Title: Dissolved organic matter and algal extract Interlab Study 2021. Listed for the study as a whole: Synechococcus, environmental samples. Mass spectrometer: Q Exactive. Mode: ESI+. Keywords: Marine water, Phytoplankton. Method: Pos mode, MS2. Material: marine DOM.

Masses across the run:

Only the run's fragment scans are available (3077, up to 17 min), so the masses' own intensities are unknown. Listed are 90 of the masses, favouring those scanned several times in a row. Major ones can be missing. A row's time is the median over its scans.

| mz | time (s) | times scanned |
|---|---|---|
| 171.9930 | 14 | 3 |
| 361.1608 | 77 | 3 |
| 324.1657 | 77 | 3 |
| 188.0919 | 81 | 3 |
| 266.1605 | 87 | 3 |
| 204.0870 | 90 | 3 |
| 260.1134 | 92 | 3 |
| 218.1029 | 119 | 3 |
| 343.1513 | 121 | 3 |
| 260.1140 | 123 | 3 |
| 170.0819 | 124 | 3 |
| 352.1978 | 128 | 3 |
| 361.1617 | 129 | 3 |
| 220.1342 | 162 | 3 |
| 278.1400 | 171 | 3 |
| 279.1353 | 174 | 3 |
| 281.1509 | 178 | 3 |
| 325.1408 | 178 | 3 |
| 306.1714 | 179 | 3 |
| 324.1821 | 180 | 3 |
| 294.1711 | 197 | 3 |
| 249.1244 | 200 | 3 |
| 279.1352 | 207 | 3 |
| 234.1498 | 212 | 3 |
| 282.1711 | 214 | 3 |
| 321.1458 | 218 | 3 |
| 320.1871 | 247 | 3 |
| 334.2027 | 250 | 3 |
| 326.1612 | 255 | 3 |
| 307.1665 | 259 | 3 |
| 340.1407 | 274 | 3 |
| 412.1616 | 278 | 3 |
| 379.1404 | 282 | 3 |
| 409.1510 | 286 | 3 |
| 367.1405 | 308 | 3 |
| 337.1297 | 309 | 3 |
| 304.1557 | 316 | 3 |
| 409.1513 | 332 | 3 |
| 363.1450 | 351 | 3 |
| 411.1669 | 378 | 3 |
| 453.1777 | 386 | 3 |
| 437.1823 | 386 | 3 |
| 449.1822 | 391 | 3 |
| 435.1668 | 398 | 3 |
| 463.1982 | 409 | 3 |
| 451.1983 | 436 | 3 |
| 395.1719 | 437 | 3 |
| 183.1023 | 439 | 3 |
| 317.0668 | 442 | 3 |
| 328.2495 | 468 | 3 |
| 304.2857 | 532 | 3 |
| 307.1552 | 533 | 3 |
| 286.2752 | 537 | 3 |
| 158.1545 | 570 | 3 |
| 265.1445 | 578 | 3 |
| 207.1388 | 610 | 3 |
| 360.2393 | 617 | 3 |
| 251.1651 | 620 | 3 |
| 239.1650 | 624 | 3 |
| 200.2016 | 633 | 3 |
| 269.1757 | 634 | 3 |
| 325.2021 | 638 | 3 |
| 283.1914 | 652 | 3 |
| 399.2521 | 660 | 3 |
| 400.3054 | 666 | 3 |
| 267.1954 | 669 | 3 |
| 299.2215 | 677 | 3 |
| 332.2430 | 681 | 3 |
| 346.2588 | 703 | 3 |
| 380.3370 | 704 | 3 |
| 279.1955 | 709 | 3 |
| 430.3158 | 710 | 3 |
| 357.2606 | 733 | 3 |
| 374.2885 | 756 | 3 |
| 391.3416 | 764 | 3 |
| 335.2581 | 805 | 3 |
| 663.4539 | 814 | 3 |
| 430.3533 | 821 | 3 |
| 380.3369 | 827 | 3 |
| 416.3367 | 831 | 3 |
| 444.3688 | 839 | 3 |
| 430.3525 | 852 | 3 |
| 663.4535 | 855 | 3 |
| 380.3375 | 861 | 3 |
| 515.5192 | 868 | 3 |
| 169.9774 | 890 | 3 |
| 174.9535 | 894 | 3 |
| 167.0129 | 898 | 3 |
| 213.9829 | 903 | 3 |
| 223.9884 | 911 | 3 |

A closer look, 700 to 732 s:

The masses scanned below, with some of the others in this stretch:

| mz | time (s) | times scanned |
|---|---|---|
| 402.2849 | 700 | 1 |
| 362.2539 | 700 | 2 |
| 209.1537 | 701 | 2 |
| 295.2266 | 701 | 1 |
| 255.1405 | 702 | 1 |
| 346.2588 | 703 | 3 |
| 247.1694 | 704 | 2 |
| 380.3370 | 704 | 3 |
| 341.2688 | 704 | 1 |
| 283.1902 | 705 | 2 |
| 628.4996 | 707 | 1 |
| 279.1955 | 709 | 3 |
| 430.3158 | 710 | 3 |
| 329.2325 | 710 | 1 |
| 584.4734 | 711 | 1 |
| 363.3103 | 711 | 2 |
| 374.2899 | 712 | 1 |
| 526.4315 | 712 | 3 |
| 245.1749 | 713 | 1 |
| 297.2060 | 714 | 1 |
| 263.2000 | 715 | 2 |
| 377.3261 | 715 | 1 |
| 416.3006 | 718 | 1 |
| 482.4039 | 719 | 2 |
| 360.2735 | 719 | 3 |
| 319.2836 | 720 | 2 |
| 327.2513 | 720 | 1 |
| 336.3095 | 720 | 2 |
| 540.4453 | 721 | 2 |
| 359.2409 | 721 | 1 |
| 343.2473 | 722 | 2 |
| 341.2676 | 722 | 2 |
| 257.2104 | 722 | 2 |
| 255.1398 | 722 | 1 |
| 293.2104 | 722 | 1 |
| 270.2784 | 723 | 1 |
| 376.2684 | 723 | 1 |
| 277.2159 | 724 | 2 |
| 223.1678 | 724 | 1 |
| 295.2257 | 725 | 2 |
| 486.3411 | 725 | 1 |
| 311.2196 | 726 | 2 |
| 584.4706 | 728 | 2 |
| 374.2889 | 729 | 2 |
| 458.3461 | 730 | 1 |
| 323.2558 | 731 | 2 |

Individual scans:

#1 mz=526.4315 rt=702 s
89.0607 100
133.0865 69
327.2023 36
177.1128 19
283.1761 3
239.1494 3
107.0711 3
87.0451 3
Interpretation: Ion C27H60NO8+, likely [M+NH4]+ of C27H56O8; structure open.
Chance of each structure for C27H56O8 [M+NH4]+:
- 0.19 CCCCCCCCCCCCCOCCOCCOCCOCCOCCOCCOCCO
- 0.10 CCCCCCCCCCCC(C)OCCOCCOCCOCCOCCOCCOCCO (in silico)
- 0.71 something else
Peak formulas, by exact mass:
- 327.2023: C14H31O8+

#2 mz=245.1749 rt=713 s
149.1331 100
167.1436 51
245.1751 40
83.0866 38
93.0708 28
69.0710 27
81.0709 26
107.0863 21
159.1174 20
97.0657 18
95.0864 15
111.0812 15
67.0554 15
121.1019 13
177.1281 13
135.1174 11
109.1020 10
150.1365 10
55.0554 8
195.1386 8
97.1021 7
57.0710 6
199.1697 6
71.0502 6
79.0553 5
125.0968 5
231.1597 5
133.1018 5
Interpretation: Ion C13H25O4+, likely [M+H]+ of C13H24O4; structure open.
Chance of each structure for C13H24O4 [M+H]+:
- 0.08 12-methoxy-12-oxododecanoic acid, COC(=O)CCCCCCCCCCC(=O)O
- 0.03 Brassylic acid, O=C(O)CCCCCCCCCCCC(=O)O
- 0.89 something else
Peak formulas, by exact mass:
- 245.1751: C13H25O4+ (precursor)
- 195.1386: C12H19O2+
- 177.1281: C12H17O+
- 167.1436: C11H19O+ (loss of C2H6O3)
- 159.1174: C12H15+
- 149.1331: C11H17+
- 135.1174: C10H15+
- 125.0968: C8H13O+
- 111.0812: C7H11O+
- 109.1020: C8H13+
- 107.0863: C8H11+
- 97.1021: C7H13+
- 97.0657: C6H9O+
- 95.0864: C7H11+
- 93.0708: C7H9+
- 83.0866: C6H11+
- 81.0709: C6H9+
- 79.0553: C6H7+
- 71.0502: C4H7O+
- 69.0710: C5H9+
- 67.0554: C5H7+
- 57.0710: C4H9+
- 55.0554: C4H7+

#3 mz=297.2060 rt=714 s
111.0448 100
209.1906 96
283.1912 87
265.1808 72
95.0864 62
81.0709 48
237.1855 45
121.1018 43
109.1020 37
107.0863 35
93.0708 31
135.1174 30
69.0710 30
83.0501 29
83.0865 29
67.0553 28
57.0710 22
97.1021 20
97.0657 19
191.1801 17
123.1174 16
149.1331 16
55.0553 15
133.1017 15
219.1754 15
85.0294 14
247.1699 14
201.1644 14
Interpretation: Ion C17H29O4+, likely [M+H]+ of C17H28O4; structure open.
Peak formulas, by exact mass:
- 283.1912: C16H27O4+ (loss of CH2)
- 265.1808: C16H25O3+ (loss of CH4O)
- 219.1754: C15H23O+ (loss of C2H6O3)
- 209.1906: C14H25O+ (loss of C3H4O3)
- 201.1644: C15H21+
- 191.1801: C14H23+
- 149.1331: C11H17+
- 135.1174: C10H15+
- 123.1174: C9H15+
- 111.0448: C6H7O2+
- 109.1020: C8H13+
- 107.0863: C8H11+
- 97.1021: C7H13+
- 97.0657: C6H9O+
- 95.0864: C7H11+
- 93.0708: C7H9+
- 85.0294: C4H5O2+
- 83.0865: C6H11+
- 83.0501: C5H7O+
- 81.0709: C6H9+
- 69.0710: C5H9+
- 67.0553: C5H7+
- 57.0710: C4H9+
- 55.0553: C4H7+

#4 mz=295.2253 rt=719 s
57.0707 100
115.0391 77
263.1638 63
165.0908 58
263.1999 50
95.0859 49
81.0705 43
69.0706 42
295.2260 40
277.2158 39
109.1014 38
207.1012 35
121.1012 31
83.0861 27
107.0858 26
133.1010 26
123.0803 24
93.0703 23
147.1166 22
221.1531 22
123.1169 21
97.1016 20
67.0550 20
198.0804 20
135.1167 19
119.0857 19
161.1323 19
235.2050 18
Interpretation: Mass differences fit H2O to 277.2158, CH4O to 263.1999, C2H4O2 to 235.2050. Fragments with one fitting formula: 119.0857 C9H11+, 115.0391 C5H7O3+, 109.1014 C8H13+, 107.0858 C8H11+, 97.1016 C7H13+, 95.0859 C7H11+, 93.0703 C7H9+, 83.0861 C6H11+, 81.0705 C6H9+, 69.0706 C5H9+, 67.0550 C5H7+, 57.0707 C4H9+. No formula scored well. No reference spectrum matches.

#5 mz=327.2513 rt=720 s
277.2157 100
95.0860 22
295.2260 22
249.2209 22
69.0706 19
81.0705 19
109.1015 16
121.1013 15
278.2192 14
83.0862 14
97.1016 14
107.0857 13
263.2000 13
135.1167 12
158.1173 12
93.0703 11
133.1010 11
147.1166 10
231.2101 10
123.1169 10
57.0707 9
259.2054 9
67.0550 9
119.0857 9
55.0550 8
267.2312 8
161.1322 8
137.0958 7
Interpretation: Mass differences fit CH4O to 295.2260. Fragments with one fitting formula: 119.0857 C9H11+, 109.1015 C8H13+, 107.0857 C8H11+, 97.1016 C7H13+, 95.0860 C7H11+, 93.0703 C7H9+, 83.0862 C6H11+, 81.0705 C6H9+, 69.0706 C5H9+, 67.0550 C5H7+, 57.0707 C4H9+, 55.0550 C4H7+. No formula scored well. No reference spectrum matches.

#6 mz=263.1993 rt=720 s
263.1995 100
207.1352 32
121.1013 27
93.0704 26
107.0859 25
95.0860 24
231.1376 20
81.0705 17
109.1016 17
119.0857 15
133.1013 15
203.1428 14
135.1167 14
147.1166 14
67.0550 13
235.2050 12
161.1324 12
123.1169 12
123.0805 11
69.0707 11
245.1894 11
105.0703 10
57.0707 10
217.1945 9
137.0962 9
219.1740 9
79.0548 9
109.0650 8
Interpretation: Ion formula probably C13H23N6+. This spectrum alone may not be enough to confirm it.
Chance of each structure for C13H22N6 [M+H]+:
- 0.10 CC(C)(C)Nc1nc(NC2CC2)nc(NC2CC2)n1 (in silico)
- 0.90 something else
Peak formulas, by exact mass:
- 263.1995: C13H23N6+ (precursor)
- 203.1428: C12H17N3+•
- 137.0962: C7H11N3+•
- 123.1169: C9H15+
- 119.0857: C9H11+
- 109.1016: C8H13+
- 109.0650: C5H7N3+•
- 107.0859: C8H11+
- 105.0703: C8H9+
- 95.0860: C7H11+
- 93.0704: C7H9+
- 81.0705: C6H9+
- 79.0548: C6H7+
- 69.0707: C5H9+
- 67.0550: C5H7+
- 57.0707: C4H9+

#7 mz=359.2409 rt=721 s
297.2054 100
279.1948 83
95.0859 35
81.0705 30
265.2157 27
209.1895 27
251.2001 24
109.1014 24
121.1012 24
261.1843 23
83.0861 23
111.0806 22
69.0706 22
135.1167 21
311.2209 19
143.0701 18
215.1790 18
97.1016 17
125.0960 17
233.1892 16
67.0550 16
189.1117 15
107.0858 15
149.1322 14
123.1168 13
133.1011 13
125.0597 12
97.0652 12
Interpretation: Fragments with one fitting formula: 109.1014 C8H13+, 107.0858 C8H11+, 97.1016 C7H13+, 95.0859 C7H11+, 83.0861 C6H11+, 81.0705 C6H9+, 69.0706 C5H9+, 67.0550 C5H7+. No formula scored well. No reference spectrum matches.

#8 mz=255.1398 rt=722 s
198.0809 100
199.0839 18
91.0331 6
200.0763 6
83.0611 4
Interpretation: Ion formula probably C17H19O2+. May be an in-source fragment. Some main peaks are unassigned, so the spectrum may be mixed.

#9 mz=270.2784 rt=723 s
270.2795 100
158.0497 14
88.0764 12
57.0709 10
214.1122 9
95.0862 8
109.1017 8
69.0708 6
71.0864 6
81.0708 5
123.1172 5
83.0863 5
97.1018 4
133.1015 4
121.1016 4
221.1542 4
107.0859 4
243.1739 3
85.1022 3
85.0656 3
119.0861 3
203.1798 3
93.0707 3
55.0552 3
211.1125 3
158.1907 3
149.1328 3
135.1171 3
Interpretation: Fragments with one fitting formula: 97.1018 C7H13+, 88.0764 C4H10NO+, 85.1022 C6H13+, 85.0656 C5H9O+, 83.0863 C6H11+, 71.0864 C5H11+, 69.0708 C5H9+, 57.0709 C4H9+, 55.0552 C4H7+. No formula scored well. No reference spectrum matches.

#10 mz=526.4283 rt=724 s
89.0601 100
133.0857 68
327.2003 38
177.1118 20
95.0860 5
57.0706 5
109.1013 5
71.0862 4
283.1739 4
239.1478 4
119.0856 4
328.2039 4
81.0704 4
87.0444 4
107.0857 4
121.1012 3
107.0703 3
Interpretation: Fragments with one fitting formula: 95.0860 C7H11+, 89.0601 C4H9O2+. Often a marker: 89.0601 (polyethylene glycol unit); isomers are possible. No formula scored well. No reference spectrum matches.

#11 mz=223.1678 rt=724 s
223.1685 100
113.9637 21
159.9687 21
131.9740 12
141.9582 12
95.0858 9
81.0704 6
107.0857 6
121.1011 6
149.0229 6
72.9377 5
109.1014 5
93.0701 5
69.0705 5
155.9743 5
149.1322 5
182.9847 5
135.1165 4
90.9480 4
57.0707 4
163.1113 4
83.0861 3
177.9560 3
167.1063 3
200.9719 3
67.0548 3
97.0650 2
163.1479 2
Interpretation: Mass differences fit C4H8 to 167.1063, C2H4O2 to 163.1479. Fragments with one fitting formula: 109.1014 C8H13+, 107.0857 C8H11+, 95.0858 C7H11+, 93.0701 C7H9+, 83.0861 C6H11+, 81.0704 C6H9+, 69.0705 C5H9+, 57.0707 C4H9+. No formula scored well. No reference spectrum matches.

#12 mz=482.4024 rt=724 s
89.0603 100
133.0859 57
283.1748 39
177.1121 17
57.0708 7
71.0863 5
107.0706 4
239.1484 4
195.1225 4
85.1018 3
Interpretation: Fragments with one fitting formula: 89.0603 C4H9O2+, 71.0863 C5H11+, 57.0708 C4H9+. Often a marker: 89.0603 (polyethylene glycol unit); isomers are possible. No formula scored well. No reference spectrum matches.

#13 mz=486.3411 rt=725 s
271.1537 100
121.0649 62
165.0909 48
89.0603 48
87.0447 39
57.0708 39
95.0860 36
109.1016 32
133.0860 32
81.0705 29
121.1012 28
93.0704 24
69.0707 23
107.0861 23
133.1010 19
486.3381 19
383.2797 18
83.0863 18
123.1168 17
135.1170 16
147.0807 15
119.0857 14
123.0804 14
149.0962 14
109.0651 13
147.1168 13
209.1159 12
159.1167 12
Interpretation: Fragments with one fitting formula: 119.0857 C9H11+, 109.1016 C8H13+, 107.0861 C8H11+, 95.0860 C7H11+, 93.0704 C7H9+, 89.0603 C4H9O2+, 87.0447 C4H7O2+, 83.0863 C6H11+, 81.0705 C6H9+, 69.0707 C5H9+, 57.0708 C4H9+. Often a marker: 89.0603 (polyethylene glycol unit); isomers are possible. No formula scored well. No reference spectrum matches.

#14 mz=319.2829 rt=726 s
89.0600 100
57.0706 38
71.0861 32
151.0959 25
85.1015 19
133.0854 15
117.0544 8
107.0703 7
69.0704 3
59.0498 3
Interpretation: Fragments with one fitting formula: 89.0600 C4H9O2+, 85.1015 C6H13+, 71.0861 C5H11+, 57.0706 C4H9+. Often a marker: 89.0600 (polyethylene glycol unit); isomers are possible. No formula scored well. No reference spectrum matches.

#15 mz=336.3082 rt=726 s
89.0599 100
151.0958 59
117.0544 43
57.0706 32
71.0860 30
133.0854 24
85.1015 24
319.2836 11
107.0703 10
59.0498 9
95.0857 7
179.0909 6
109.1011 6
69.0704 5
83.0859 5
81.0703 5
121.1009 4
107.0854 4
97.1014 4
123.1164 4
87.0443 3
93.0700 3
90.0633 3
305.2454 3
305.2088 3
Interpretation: Mass differences fit NH3 to 319.2836. Fragments with one fitting formula: 95.0857 C7H11+, 89.0599 C4H9O2+, 85.1015 C6H13+, 83.0859 C6H11+, 71.0860 C5H11+, 69.0704 C5H9+, 59.0498 C3H7O+, 57.0706 C4H9+. Often a marker: 89.0599 (polyethylene glycol unit); isomers are possible. No formula scored well. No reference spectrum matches.

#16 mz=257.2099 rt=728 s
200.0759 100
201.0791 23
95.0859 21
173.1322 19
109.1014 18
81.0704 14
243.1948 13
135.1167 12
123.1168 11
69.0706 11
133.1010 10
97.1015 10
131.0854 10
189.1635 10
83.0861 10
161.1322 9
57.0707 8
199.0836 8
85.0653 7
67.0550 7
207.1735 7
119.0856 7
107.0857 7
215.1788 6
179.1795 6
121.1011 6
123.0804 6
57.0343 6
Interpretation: Fragments with one fitting formula: 109.1014 C8H13+, 97.1015 C7H13+, 95.0859 C7H11+, 83.0861 C6H11+, 81.0704 C6H9+, 69.0706 C5H9+, 67.0550 C5H7+, 57.0707 C4H9+, 57.0343 C3H5O+. No formula scored well. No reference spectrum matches.

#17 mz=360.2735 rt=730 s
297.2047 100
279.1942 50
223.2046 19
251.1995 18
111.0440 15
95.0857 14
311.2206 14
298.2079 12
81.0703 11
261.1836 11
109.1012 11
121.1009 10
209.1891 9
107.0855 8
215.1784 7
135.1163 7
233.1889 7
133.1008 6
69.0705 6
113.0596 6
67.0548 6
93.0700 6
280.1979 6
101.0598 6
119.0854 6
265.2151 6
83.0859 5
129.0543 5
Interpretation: Fragments with one fitting formula: 107.0855 C8H11+, 95.0857 C7H11+, 93.0700 C7H9+, 83.0859 C6H11+, 81.0703 C6H9+, 69.0705 C5H9+, 67.0548 C5H7+. No formula scored well. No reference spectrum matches.

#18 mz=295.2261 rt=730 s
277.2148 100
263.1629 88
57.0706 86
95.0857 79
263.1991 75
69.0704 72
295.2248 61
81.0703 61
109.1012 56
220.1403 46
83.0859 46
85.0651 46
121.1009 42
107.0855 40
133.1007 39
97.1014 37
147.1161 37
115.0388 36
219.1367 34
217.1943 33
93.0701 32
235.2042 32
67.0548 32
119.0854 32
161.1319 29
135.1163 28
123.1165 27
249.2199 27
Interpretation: Fragments with one fitting formula: 97.1014 C7H13+, 95.0857 C7H11+, 93.0701 C7H9+, 83.0859 C6H11+, 81.0703 C6H9+, 69.0704 C5H9+, 67.0548 C5H7+, 57.0706 C4H9+. No formula scored well. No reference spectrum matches.

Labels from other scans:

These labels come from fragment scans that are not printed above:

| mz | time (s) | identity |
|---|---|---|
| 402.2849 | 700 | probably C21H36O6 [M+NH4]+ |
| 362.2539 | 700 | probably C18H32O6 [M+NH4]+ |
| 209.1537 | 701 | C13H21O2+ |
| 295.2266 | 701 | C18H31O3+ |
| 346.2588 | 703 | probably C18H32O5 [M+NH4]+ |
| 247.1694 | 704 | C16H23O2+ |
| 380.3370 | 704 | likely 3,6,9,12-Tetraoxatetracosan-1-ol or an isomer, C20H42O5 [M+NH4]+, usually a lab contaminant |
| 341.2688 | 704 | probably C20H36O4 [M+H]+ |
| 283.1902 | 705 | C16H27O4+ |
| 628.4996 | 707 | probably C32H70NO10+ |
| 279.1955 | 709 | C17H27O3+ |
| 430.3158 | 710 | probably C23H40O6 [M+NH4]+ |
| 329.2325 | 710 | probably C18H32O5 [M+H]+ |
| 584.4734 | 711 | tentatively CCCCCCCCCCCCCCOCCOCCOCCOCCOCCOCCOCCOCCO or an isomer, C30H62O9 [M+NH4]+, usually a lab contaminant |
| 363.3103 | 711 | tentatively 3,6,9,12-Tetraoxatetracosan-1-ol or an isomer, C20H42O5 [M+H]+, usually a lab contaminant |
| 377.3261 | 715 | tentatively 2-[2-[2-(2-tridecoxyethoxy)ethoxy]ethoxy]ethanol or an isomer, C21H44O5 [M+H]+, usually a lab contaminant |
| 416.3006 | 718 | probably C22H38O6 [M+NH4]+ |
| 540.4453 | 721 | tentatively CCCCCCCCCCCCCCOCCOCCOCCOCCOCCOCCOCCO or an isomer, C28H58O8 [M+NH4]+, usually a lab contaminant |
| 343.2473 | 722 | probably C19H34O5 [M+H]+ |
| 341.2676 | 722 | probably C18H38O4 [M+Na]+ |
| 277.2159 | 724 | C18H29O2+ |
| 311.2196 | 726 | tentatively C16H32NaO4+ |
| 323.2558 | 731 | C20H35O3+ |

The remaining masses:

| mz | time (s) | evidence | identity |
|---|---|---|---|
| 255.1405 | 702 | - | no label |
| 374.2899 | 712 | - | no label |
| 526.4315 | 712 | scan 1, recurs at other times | probably C27H56O8 [M+NH4]+ (perhaps background, or a peak's tail) |
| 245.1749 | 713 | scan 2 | probably C13H24O4 [M+H]+ |
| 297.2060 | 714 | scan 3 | probably C17H28O4 [M+H]+ |
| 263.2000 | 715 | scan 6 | tentatively C13H23N6+ |
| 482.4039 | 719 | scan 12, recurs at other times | no label (perhaps background, or a peak's tail) |
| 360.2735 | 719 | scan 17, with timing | probably [M+NH4]+ of the molecule that gives 343.2473 (C19H34O5) |
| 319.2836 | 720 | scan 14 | no label |
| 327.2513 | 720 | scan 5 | no label |
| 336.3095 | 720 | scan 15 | no label |
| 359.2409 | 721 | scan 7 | no label |
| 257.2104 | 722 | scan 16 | no label |
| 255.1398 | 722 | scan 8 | tentatively C17H19O2+ (the spectrum may be mixed) |
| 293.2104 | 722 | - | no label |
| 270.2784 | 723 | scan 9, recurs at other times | no label (perhaps background, or a peak's tail) |
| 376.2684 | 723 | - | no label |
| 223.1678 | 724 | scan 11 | no label |
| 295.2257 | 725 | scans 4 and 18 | no label |
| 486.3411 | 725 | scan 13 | no label |
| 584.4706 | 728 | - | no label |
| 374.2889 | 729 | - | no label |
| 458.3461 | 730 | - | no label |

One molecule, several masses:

- At 722 s, 2 masses probably come from one molecule, C19H34O5: 343.2473 [M+H]+ and 360.2735 [M+NH4]+.